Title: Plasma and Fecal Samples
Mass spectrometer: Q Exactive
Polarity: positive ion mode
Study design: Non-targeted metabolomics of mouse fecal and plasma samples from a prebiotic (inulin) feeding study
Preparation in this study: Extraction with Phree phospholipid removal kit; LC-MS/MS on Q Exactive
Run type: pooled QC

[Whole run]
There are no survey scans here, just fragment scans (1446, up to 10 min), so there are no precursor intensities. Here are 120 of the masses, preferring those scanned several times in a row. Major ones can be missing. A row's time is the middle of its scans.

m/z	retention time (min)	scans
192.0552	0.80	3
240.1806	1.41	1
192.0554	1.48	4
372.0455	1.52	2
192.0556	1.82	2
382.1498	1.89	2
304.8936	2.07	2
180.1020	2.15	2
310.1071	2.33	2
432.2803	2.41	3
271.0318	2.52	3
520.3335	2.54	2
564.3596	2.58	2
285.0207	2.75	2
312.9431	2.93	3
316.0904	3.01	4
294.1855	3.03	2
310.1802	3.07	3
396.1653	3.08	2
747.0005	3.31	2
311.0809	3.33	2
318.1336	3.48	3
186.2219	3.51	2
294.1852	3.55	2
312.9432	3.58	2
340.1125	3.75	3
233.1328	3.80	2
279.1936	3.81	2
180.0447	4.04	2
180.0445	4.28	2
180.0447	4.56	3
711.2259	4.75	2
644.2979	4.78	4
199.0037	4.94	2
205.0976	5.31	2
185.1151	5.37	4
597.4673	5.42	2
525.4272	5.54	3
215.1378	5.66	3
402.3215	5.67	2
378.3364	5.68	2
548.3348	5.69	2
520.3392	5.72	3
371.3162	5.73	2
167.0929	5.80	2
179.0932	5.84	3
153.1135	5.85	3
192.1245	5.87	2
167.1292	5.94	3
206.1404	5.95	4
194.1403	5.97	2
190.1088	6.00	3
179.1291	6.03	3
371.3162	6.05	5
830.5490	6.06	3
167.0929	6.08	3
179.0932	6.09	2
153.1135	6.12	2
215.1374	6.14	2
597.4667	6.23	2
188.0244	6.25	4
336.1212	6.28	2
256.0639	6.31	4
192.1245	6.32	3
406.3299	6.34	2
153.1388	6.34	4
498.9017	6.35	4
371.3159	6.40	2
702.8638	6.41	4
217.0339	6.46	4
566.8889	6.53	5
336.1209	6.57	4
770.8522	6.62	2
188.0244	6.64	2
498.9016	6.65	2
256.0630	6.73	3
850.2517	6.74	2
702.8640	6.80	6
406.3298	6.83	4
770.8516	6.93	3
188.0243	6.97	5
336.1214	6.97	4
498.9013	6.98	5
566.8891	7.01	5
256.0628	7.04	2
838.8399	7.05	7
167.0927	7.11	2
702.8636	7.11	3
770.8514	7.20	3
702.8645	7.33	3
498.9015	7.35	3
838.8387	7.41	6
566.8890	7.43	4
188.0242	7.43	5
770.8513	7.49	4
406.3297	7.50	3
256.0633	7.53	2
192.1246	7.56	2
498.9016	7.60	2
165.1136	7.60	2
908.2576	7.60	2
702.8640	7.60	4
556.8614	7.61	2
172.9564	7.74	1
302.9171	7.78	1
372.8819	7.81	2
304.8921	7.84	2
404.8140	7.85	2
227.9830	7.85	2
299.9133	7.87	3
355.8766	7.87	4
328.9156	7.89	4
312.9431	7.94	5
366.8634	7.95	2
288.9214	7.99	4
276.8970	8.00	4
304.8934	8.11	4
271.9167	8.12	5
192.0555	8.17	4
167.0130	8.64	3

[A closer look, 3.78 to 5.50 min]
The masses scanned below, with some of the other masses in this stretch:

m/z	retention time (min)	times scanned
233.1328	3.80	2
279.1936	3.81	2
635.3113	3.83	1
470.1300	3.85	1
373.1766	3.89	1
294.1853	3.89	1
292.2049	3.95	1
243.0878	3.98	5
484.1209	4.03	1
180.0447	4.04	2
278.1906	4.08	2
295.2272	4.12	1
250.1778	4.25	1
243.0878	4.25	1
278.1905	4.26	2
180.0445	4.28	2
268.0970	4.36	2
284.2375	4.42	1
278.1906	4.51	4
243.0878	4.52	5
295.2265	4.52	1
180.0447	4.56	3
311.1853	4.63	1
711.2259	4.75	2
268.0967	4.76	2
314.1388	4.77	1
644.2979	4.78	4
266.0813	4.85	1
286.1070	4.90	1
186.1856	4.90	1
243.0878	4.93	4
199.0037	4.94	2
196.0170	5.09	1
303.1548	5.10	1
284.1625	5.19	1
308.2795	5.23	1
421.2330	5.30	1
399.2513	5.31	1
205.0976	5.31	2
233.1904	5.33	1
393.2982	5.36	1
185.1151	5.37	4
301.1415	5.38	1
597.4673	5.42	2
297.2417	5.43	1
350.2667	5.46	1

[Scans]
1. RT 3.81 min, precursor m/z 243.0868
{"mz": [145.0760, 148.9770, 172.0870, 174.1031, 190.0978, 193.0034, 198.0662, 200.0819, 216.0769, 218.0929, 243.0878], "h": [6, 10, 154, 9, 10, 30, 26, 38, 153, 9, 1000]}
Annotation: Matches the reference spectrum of lumichrome. Formula C12H10N4O2, ion [M+H]+, structure Cc1cc2nc3nc(O)nc(O)c3nc2cc1C. Stereochemistry is not determined.
Peak formulas, by exact mass: 172.0870 C10H10N3+ (C2HNO2 lost); 198.0662 C11H8N3O+ (CH3NO lost); 200.0819 C11H10N3O+ (HNCO lost); 216.0769 C11H10N3O2+ (HCN lost); 243.0878 C12H11N4O2+ precursor

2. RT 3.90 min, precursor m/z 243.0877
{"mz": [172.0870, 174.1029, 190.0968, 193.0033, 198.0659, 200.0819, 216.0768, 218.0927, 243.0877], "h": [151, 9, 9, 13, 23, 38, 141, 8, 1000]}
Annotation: Putatively lumichrome (C12H10N4O2, [M+H]+): Cc1cc2nc3nc(O)nc(O)c3nc2cc1C Stereochemistry is not determined. (Organoheterocyclic compounds > Pteridines and derivatives).
Peak formulas, by exact mass: 172.0870 C10H10N3+ (C2HNO2 lost); 198.0659 C11H8N3O+ (CH3NO lost); 200.0819 C11H10N3O+ (HNCO lost); 216.0768 C11H10N3O2+ (HCN lost); 243.0877 C12H11N4O2+ precursor

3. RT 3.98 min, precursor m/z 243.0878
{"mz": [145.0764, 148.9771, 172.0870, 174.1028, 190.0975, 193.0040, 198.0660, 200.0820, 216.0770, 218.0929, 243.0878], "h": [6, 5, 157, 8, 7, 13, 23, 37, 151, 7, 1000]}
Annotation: C12H10N4O2, seen as [M+H]+. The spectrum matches lumichrome, Cc1cc2nc3nc(O)nc(O)c3nc2cc1C (MSI level 2). No standard was run, so an isomer is possible. (Organoheterocyclic compounds / Pteridines and derivatives).
Peak formulas, by exact mass: 172.0870 C10H10N3+ (C2HNO2 lost); 198.0660 C11H8N3O+ (CH3NO lost); 200.0820 C11H10N3O+ (HNCO lost); 216.0770 C11H10N3O2+ (HCN lost); 243.0878 C12H11N4O2+ precursor

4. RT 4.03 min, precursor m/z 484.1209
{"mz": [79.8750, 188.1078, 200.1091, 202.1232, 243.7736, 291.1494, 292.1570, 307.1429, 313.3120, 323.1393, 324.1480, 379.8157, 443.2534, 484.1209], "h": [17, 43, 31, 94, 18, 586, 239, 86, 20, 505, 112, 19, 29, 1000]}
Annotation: Tentatively O=C(Nc1ccc(Cl)c(Cl)c1)NC1CCC(CCNC(=O)c2ccc(F)cc2)OC1CO (C22H24Cl2FN3O4, [M+H]+). Estimated probability 0.59.
Structure candidates for C22H24Cl2FN3O4 [M+H]+, most likely first: 0.59 O=C(Nc1ccc(Cl)c(Cl)c1)NC1CCC(CCNC(=O)c2ccc(F)cc2)OC1CO; 0.41 not listed
Peak formulas, by exact mass: 200.1091 C10H15FNO2+; 202.1232 C13H16NO+; 291.1494 C19H19N2O+; 292.1570 C19H20N2O+•; 323.1393 C19H19N2O3+; 484.1209 C22H25Cl2FN3O4+ precursor

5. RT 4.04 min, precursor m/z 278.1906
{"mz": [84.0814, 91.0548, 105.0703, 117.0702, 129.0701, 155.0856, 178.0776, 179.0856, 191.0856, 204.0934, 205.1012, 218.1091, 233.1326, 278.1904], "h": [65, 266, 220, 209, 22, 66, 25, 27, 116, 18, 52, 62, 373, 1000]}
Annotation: [M+H]+ of Amitriptyline (C20H23N); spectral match. CN(C)CCC=C1c2ccccc2CCc2ccccc21.
Peak formulas, by exact mass: 84.0814 C5H10N+; 91.0548 C7H7+ benzyl/tropylium; 105.0703 C8H9+; 117.0702 C9H9+; 129.0701 C10H9+; 155.0856 C12H11+; 179.0856 C14H11+ (C6H13N lost); 191.0856 C15H11+ (C5H13N lost); 205.1012 C16H13+ (piece *C=C1c2ccccc2CCc2ccccc21); 218.1091 C17H14+•; 233.1326 C18H17+ (C2H7N lost); 278.1904 C20H24N+ precursor

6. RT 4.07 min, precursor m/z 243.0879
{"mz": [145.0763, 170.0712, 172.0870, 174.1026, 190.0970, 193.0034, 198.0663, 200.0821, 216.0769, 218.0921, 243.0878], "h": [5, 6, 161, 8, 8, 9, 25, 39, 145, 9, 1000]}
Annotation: lumichrome, C12H10N4O2, [M+H]+, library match (level 2). SMILES Cc1cc2nc3nc(O)nc(O)c3nc2cc1C.
Peak formulas, by exact mass: 172.0870 C10H10N3+ (C2HNO2 lost); 198.0663 C11H8N3O+ (CH3NO lost); 200.0821 C11H10N3O+ (HNCO lost); 216.0769 C11H10N3O2+ (HCN lost); 243.0878 C12H11N4O2+ precursor

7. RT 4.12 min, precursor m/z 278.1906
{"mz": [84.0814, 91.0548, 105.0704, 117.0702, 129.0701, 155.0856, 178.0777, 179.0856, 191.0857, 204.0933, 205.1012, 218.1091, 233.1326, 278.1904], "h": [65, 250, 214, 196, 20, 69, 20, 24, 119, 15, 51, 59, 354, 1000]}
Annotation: Neutral formula C20H23N ([M+H]+); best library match Amitriptyline, SMILES CN(C)CCC=C1c2ccccc2CCc2ccccc21.
Peak formulas, by exact mass: 84.0814 C5H10N+; 91.0548 C7H7+ benzyl/tropylium; 105.0704 C8H9+; 117.0702 C9H9+; 129.0701 C10H9+; 155.0856 C12H11+; 179.0856 C14H11+ (C6H13N lost); 191.0857 C15H11+ (C5H13N lost); 205.1012 C16H13+ (piece *C=C1c2ccccc2CCc2ccccc21); 218.1091 C17H14+•; 233.1326 C18H17+ (C2H7N lost); 278.1904 C20H24N+ precursor

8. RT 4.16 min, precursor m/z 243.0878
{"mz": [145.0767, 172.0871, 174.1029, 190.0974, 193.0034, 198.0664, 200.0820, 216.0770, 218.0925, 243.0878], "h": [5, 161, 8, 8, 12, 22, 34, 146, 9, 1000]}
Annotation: Level 2: lumichrome | C12H10N4O2 | [M+H]+ | Cc1cc2nc3nc(O)nc(O)c3nc2cc1C.
Peak formulas, by exact mass: 172.0871 C10H10N3+ (C2HNO2 lost); 198.0664 C11H8N3O+ (CH3NO lost); 200.0820 C11H10N3O+ (HNCO lost); 216.0770 C11H10N3O2+ (HCN lost); 243.0878 C12H11N4O2+ precursor

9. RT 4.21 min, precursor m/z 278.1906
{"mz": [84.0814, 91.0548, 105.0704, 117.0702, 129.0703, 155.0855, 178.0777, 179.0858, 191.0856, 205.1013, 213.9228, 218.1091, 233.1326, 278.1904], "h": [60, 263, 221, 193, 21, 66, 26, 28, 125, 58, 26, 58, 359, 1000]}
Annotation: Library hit: Amitriptyline; C20H23N; [M+H]+; CN(C)CCC=C1c2ccccc2CCc2ccccc21.
Peak formulas, by exact mass: 84.0814 C5H10N+; 91.0548 C7H7+ benzyl/tropylium; 105.0704 C8H9+; 117.0702 C9H9+; 129.0703 C10H9+; 155.0855 C12H11+; 179.0858 C14H11+ (C6H13N lost); 191.0856 C15H11+ (C5H13N lost); 205.1013 C16H13+ (piece *C=C1c2ccccc2CCc2ccccc21); 218.1091 C17H14+•; 233.1326 C18H17+ (C2H7N lost); 278.1904 C20H24N+ precursor

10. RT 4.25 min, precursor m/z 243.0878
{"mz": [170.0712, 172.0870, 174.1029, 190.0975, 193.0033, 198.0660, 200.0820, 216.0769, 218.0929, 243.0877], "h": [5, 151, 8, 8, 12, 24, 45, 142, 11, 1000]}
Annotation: Putatively lumichrome (C12H10N4O2, [M+H]+): Cc1cc2nc3nc(O)nc(O)c3nc2cc1C Regioisomers cannot be ruled out by MS2. Compound class: Pteridines and derivatives.
Peak formulas, by exact mass: 172.0870 C10H10N3+ (C2HNO2 lost); 198.0660 C11H8N3O+ (CH3NO lost); 200.0820 C11H10N3O+ (HNCO lost); 216.0769 C11H10N3O2+ (HCN lost); 243.0877 C12H11N4O2+ precursor

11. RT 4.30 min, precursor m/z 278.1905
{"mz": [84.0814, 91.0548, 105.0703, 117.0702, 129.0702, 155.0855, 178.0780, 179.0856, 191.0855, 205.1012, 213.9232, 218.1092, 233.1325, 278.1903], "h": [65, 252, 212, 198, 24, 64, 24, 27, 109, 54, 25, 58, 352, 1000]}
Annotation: Amitriptyline, C20H23N, [M+H]+, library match (level 2). SMILES CN(C)CCC=C1c2ccccc2CCc2ccccc21. (Benzenoids > Dibenzocycloheptenes).
Peak formulas, by exact mass: 84.0814 C5H10N+; 91.0548 C7H7+ benzyl/tropylium; 105.0703 C8H9+; 117.0702 C9H9+; 129.0702 C10H9+; 155.0855 C12H11+; 179.0856 C14H11+ (C6H13N lost); 191.0855 C15H11+ (C5H13N lost); 205.1012 C16H13+ (piece *C=C1c2ccccc2CCc2ccccc21); 218.1092 C17H14+•; 233.1325 C18H17+ (C2H7N lost); 278.1903 C20H24N+ precursor

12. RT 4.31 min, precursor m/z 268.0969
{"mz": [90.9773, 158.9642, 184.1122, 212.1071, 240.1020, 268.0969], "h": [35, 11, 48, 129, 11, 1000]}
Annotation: Tentative composition C16H14NO3+. Estimated probability 0.87. Class: Coumarins and derivatives.
Peak formulas, by exact mass: 184.1122 C13H14N+ (C3O3 lost); 212.1071 C14H14NO+ (C2O2 lost); 240.1020 C15H14NO2+ (CO lost); 268.0969 C16H14NO3+ precursor

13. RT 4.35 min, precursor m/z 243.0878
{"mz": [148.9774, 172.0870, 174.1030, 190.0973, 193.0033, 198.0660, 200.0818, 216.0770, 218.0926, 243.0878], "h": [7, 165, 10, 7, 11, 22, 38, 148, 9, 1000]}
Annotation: Level 2: lumichrome | C12H10N4O2 | [M+H]+ | Cc1cc2nc3nc(O)nc(O)c3nc2cc1C. Belongs to Pteridines and derivatives.
Peak formulas, by exact mass: 172.0870 C10H10N3+ (C2HNO2 lost); 198.0660 C11H8N3O+ (CH3NO lost); 200.0818 C11H10N3O+ (HNCO lost); 216.0770 C11H10N3O2+ (HCN lost); 243.0878 C12H11N4O2+ precursor

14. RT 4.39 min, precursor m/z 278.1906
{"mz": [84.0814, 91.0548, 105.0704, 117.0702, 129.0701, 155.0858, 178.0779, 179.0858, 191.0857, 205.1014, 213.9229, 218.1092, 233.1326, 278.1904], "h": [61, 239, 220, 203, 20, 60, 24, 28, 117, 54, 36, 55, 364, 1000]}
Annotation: C20H23N, seen as [M+H]+. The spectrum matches Amitriptyline, CN(C)CCC=C1c2ccccc2CCc2ccccc21 (MSI level 2).
Peak formulas, by exact mass: 84.0814 C5H10N+; 91.0548 C7H7+ benzyl/tropylium; 105.0704 C8H9+; 117.0702 C9H9+; 129.0701 C10H9+; 155.0858 C12H11+; 179.0858 C14H11+ (C6H13N lost); 191.0857 C15H11+ (C5H13N lost); 205.1014 C16H13+ (piece *C=C1c2ccccc2CCc2ccccc21); 218.1092 C17H14+•; 233.1326 C18H17+ (C2H7N lost); 278.1904 C20H24N+ precursor

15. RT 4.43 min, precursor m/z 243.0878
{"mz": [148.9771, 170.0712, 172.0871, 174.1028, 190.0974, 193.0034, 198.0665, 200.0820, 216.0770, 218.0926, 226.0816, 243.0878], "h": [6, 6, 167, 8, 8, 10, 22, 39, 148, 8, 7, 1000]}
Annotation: Putatively lumichrome (C12H10N4O2, [M+H]+): Cc1cc2nc3nc(O)nc(O)c3nc2cc1C.
Peak formulas, by exact mass: 172.0871 C10H10N3+ (C2HNO2 lost); 198.0665 C11H8N3O+ (CH3NO lost); 200.0820 C11H10N3O+ (HNCO lost); 216.0770 C11H10N3O2+ (HCN lost); 243.0878 C12H11N4O2+ precursor

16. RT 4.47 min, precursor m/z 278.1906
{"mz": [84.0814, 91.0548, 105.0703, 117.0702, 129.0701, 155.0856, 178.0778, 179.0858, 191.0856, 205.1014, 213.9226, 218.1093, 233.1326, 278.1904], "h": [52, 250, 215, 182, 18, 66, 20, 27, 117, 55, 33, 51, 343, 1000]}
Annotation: Neutral formula C20H23N ([M+H]+); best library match Amitriptyline, SMILES CN(C)CCC=C1c2ccccc2CCc2ccccc21.
Peak formulas, by exact mass: 84.0814 C5H10N+; 91.0548 C7H7+ benzyl/tropylium; 105.0703 C8H9+; 117.0702 C9H9+; 129.0701 C10H9+; 155.0856 C12H11+; 179.0858 C14H11+ (C6H13N lost); 191.0856 C15H11+ (C5H13N lost); 205.1014 C16H13+ (piece *C=C1c2ccccc2CCc2ccccc21); 218.1093 C17H14+•; 233.1326 C18H17+ (C2H7N lost); 278.1904 C20H24N+ precursor

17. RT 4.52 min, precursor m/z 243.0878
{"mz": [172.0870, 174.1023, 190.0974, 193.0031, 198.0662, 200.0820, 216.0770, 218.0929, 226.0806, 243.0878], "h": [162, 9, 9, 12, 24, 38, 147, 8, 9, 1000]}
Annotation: Neutral formula C12H10N4O2 ([M+H]+); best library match lumichrome, SMILES Cc1cc2nc3nc(O)nc(O)c3nc2cc1C. Class: Organoheterocyclic compounds / Pteridines and derivatives.
Peak formulas, by exact mass: 172.0870 C10H10N3+ (C2HNO2 lost); 198.0662 C11H8N3O+ (CH3NO lost); 200.0820 C11H10N3O+ (HNCO lost); 216.0770 C11H10N3O2+ (HCN lost); 243.0878 C12H11N4O2+ precursor

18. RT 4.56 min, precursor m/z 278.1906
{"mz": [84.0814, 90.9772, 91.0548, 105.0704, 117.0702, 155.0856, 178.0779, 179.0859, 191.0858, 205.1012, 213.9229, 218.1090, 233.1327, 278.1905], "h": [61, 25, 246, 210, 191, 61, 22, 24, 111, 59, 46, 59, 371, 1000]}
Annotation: [M+H]+ of Amitriptyline (C20H23N); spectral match. c1ccc2c(c1)C(=CCCN(C)C)c1ccccc1CC2 Regioisomers cannot be ruled out by MS2. Class: Dibenzocycloheptenes.
Peak formulas, by exact mass: 84.0814 C5H10N+; 91.0548 C7H7+ benzyl/tropylium; 105.0704 C8H9+; 117.0702 C9H9+; 155.0856 C12H11+; 179.0859 C14H11+ (C6H13N lost); 191.0858 C15H11+ (C5H13N lost); 205.1012 C16H13+ (piece *C=C1c2ccccc2CCc2ccccc21); 218.1090 C17H14+•; 233.1327 C18H17+ (C2H7N lost); 278.1905 C20H24N+ precursor

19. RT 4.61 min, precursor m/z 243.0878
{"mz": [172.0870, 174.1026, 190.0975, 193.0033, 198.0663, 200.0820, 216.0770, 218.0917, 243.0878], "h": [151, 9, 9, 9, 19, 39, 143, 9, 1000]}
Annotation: Putatively lumichrome (C12H10N4O2, [M+H]+): Cc1cc2nc3nc(O)nc(O)c3nc2cc1C. Class: Organoheterocyclic compounds > Pteridines and derivatives.
Peak formulas, by exact mass: 172.0870 C10H10N3+ (C2HNO2 lost); 198.0663 C11H8N3O+ (CH3NO lost); 200.0820 C11H10N3O+ (HNCO lost); 216.0770 C11H10N3O2+ (HCN lost); 243.0878 C12H11N4O2+ precursor

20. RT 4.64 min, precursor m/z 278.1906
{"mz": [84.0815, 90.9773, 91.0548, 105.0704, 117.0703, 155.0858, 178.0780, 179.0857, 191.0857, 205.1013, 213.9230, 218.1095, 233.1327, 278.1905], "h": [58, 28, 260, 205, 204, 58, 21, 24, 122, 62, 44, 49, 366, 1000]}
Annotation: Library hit: Amitriptyline; C20H23N; [M+H]+; CN(C)CCC=C1c2ccccc2CCc2ccccc21. Stereochemistry is not determined.
Peak formulas, by exact mass: 84.0815 C5H10N+; 91.0548 C7H7+ benzyl/tropylium; 105.0704 C8H9+; 117.0703 C9H9+; 155.0858 C12H11+; 179.0857 C14H11+ (C6H13N lost); 191.0857 C15H11+ (C5H13N lost); 205.1013 C16H13+ (piece *C=C1c2ccccc2CCc2ccccc21); 218.1095 C17H14+•; 233.1327 C18H17+ (C2H7N lost); 278.1905 C20H24N+ precursor

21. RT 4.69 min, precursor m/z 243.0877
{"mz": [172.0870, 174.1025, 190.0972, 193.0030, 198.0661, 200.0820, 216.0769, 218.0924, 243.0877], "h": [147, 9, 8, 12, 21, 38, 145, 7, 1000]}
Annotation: Putatively lumichrome (C12H10N4O2, [M+H]+): Cc1cc2nc3nc(O)nc(O)c3nc2cc1C. Belongs to Organoheterocyclic compounds > Pteridines and derivatives.
Peak formulas, by exact mass: 172.0870 C10H10N3+ (C2HNO2 lost); 198.0661 C11H8N3O+ (CH3NO lost); 200.0820 C11H10N3O+ (HNCO lost); 216.0769 C11H10N3O2+ (HCN lost); 243.0877 C12H11N4O2+ precursor

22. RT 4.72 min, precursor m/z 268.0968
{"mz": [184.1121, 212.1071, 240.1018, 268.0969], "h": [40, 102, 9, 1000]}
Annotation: Ion formula C16H14NO3+; adduct and structure open. Estimated probability 1.00. Class: Coumarins and derivatives.
Peak formulas, by exact mass: 184.1121 C13H14N+ (C3O3 lost); 212.1071 C14H14NO+ (C2O2 lost); 240.1018 C15H14NO2+ (CO lost); 268.0969 C16H14NO3+ precursor

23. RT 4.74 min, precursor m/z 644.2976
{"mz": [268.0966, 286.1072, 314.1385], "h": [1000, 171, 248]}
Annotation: [2M+NH4]+ of C18H19NO4, probably Coumarin 314, CCOC(=O)c1cc2cc3c4c(c2oc1=O)CCCN4CCC3. Estimated probability 0.82. Class: Coumarins and derivatives. Another ion of the same compound would help confirm this.
Peak formulas, by exact mass: 268.0966 C16H14NO3+ (piece *C(=O)c1cc2cc3c4c(c2oc1=O)CCCN4CCC3); 286.1072 C16H16NO4+ (piece *OC(=O)c1cc2cc3c4c(c2oc1=O)CCCN4CCC3); 314.1385 C18H20NO4+

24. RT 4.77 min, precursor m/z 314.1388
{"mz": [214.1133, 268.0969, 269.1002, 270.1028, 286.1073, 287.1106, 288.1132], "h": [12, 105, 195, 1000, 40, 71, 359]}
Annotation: Appears at about the same time as scan 23, and the two masses fit one molecule, C18H19NO4, as [2M+NH4]+ there and [M+H]+ here. That would make the ion C18H20NO4+.

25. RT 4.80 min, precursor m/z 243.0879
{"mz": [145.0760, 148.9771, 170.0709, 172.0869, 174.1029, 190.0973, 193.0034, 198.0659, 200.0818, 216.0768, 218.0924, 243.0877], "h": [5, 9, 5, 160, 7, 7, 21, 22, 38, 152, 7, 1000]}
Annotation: C12H10N4O2, seen as [M+H]+. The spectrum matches lumichrome, c12cc(C)c(C)cc1nc1c(O)nc(O)nc1n2 (MSI level 2).
Peak formulas, by exact mass: 172.0869 C10H10N3+ (C2HNO2 lost); 198.0659 C11H8N3O+ (CH3NO lost); 200.0818 C11H10N3O+ (HNCO lost); 216.0768 C11H10N3O2+ (HCN lost); 243.0877 C12H11N4O2+ precursor

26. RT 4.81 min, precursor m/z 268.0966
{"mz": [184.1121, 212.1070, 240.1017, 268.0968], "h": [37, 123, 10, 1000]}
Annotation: Ion formula C16H14NO3+; adduct and structure open. Estimated probability 1.00. Class: Coumarins and derivatives.
Peak formulas, by exact mass: 184.1121 C13H14N+ (C3O3 lost); 212.1070 C14H14NO+ (C2O2 lost); 240.1017 C15H14NO2+ (CO lost); 268.0968 C16H14NO3+ precursor

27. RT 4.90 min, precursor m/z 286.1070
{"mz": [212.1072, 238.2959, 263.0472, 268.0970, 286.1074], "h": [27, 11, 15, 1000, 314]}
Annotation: [M+H]+ of C16H15NO4, probably Coumarin 343, O=C(O)c1cc2cc3c4c(c2oc1=O)CCCN4CCC3. Estimated probability 0.79.
Structure candidates for C16H15NO4 [M+H]+, most likely first: 0.79 Coumarin 343, O=C(O)c1cc2cc3c4c(c2oc1=O)CCCN4CCC3; 0.21 not listed
Peak formulas, by exact mass: 268.0970 C16H14NO3+ (H2O lost); 286.1074 C16H16NO4+ precursor

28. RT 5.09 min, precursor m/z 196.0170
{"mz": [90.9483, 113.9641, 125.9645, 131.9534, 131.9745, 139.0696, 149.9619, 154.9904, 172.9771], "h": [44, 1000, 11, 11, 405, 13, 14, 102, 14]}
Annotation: Reads as inorganic or metal-containing ion. Estimated probability 0.80.

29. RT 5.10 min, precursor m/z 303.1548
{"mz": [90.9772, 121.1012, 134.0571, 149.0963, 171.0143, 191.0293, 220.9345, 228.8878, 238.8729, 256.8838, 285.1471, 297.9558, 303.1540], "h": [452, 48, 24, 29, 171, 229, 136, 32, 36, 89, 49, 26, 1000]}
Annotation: Unknown.

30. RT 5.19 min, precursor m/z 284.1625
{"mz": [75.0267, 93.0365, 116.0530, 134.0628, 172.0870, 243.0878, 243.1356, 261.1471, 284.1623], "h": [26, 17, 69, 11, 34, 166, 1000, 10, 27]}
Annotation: Candidate ion formulas, none certain: C11H27NO5P+ 0.27.

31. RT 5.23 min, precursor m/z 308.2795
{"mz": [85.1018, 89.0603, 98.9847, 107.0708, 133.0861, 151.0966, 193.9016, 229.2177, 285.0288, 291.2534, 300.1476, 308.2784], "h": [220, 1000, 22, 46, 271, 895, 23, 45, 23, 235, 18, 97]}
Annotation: [M+NH4]+ of C16H34O4; a weak lead is 2-[2-(2-decoxyethoxy)ethoxy]ethanol, CCCCCCCCCCOCCOCCOCCO or something close to it. Estimated probability 0.56. Class: Organooxygen compounds.
Peak formulas, by exact mass: 85.1018 C6H13+; 107.0708 C4H11O3+; 151.0966 C6H15O4+; 229.2177 C14H29O2+; 291.2534 C16H35O4+ (NH3 lost); 308.2784 C16H38NO4+ precursor

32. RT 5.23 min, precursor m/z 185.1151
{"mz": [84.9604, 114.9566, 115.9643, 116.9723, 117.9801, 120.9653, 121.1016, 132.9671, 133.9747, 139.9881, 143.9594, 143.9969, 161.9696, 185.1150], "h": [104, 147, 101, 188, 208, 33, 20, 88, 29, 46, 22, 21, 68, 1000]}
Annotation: Reads as inorganic or metal-containing ion. Estimated probability 0.80.

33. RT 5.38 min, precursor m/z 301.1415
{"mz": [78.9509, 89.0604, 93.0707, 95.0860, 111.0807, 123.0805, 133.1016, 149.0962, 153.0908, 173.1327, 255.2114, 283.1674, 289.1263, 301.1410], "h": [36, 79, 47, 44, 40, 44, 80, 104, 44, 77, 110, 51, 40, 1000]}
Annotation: Tentative composition C16H22NaO4+. The call may need more than this one scan. Estimated probability 0.64.
Structure candidates for C16H22O4 [M+Na]+, most likely first: 0.07 Dibutyl phthalate, CCCCOC(=O)c1ccccc1C(=O)OCCCC; 0.06 Dibutyl terephthalate, CCCCOC(=O)c1ccc(C(=O)OCCCC)cc1; 0.03 Diisobutyl phthalate, CC(C)COC(=O)c1ccccc1C(=O)OCC(C)C; 0.03 butyl 3-(4-hydroxyphenyl)-2-propoxyprop-2-enoate, CCCCOC(=O)C(=Cc1ccc(O)cc1)OCCC; 0.81 not listed
Peak formulas, by exact mass: 93.0707 C7H9+; 95.0860 C7H11+; 111.0807 C7H11O+; 123.0805 C8H11O+; 133.1016 C10H13+; 149.0962 C10H13O+; 153.0908 C9H13O2+; 173.1327 C13H17+; 301.1410 C16H22NaO4+ precursor

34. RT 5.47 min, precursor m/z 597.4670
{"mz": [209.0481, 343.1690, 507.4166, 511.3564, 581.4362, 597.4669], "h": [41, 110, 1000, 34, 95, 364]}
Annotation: Candidate ion formulas, none certain: C34H65N2O4S+ 0.10.

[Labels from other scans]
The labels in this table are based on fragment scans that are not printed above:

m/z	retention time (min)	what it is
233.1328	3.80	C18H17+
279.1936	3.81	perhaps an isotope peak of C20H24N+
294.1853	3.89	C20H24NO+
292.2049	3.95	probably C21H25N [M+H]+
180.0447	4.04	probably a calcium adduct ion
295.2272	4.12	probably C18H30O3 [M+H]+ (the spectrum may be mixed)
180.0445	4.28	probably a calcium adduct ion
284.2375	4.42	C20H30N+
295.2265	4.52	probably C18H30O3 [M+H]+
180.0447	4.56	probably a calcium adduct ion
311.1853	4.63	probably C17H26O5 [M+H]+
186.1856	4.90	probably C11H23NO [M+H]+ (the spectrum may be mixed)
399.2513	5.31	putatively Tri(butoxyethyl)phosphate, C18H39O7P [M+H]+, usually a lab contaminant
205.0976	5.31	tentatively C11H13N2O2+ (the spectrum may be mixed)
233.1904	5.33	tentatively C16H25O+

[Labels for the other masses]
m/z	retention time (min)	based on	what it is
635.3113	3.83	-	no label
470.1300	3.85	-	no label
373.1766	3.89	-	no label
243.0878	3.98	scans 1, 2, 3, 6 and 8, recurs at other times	putatively lumichrome, C12H10N4O2 [M+H]+ (perhaps background, or a peak's tail)
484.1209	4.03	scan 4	tentatively O=C(Nc1ccc(Cl)c(Cl)c1)NC1CCC(CCNC(=O)c2ccc(F)cc2)OC1CO, C22H24Cl2FN3O4 [M+H]+
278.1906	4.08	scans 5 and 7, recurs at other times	putatively Amitriptyline, C20H23N [M+H]+ (perhaps background, or a peak's tail)
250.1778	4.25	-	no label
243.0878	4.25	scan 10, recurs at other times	putatively lumichrome, C12H10N4O2 [M+H]+ (perhaps background, or a peak's tail)
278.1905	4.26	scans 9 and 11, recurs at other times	putatively Amitriptyline, C20H23N [M+H]+ (perhaps background, or a peak's tail)
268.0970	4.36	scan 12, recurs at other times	tentatively C16H14NO3+ (perhaps background, or a peak's tail)
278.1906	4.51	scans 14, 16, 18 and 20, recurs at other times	putatively Amitriptyline, C20H23N [M+H]+ (perhaps background, or a peak's tail)
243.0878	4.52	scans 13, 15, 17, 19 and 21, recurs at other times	putatively lumichrome, C12H10N4O2 [M+H]+ (perhaps background, or a peak's tail)
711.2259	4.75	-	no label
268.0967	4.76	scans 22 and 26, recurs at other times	C16H14NO3+ (perhaps background, or a peak's tail)
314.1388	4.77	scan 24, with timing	probably [M+H]+ of the molecule that gives 644.2979 (likely Coumarin 314), usually a lab contaminant
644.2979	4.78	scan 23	likely Coumarin 314, C18H19NO4 [2M+NH4]+, usually a lab contaminant
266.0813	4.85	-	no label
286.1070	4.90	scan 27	likely Coumarin 343, C16H15NO4 [M+H]+, usually a lab contaminant
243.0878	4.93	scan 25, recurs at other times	putatively lumichrome, C12H10N4O2 [M+H]+ (perhaps background, or a peak's tail)
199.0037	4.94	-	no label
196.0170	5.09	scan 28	probably an inorganic or metal-containing ion
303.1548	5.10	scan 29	no label
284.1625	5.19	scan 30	no label
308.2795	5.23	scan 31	tentatively 2-[2-(2-decoxyethoxy)ethoxy]ethanol or an isomer, C16H34O4 [M+NH4]+, usually a lab contaminant
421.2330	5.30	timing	probably [M+Na]+ of the molecule that gives 399.2513 (putatively Tri(butoxyethyl)phosphate), usually a lab contaminant
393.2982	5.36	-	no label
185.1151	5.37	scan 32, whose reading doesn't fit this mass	no label
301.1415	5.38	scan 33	tentatively C16H22NaO4+
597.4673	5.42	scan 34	no label
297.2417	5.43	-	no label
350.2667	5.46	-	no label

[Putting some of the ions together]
- At 4.78 min, 2 masses probably come from one molecule, likely Coumarin 314 (C18H19NO4), usually a lab contaminant: 644.2979 [2M+NH4]+ and 314.1388 [M+H]+.
- At 5.31 min, 2 masses probably come from one molecule, putatively Tri(butoxyethyl)phosphate (C18H39O7P), usually a lab contaminant: 399.2513 [M+H]+ and 421.2330 [M+Na]+.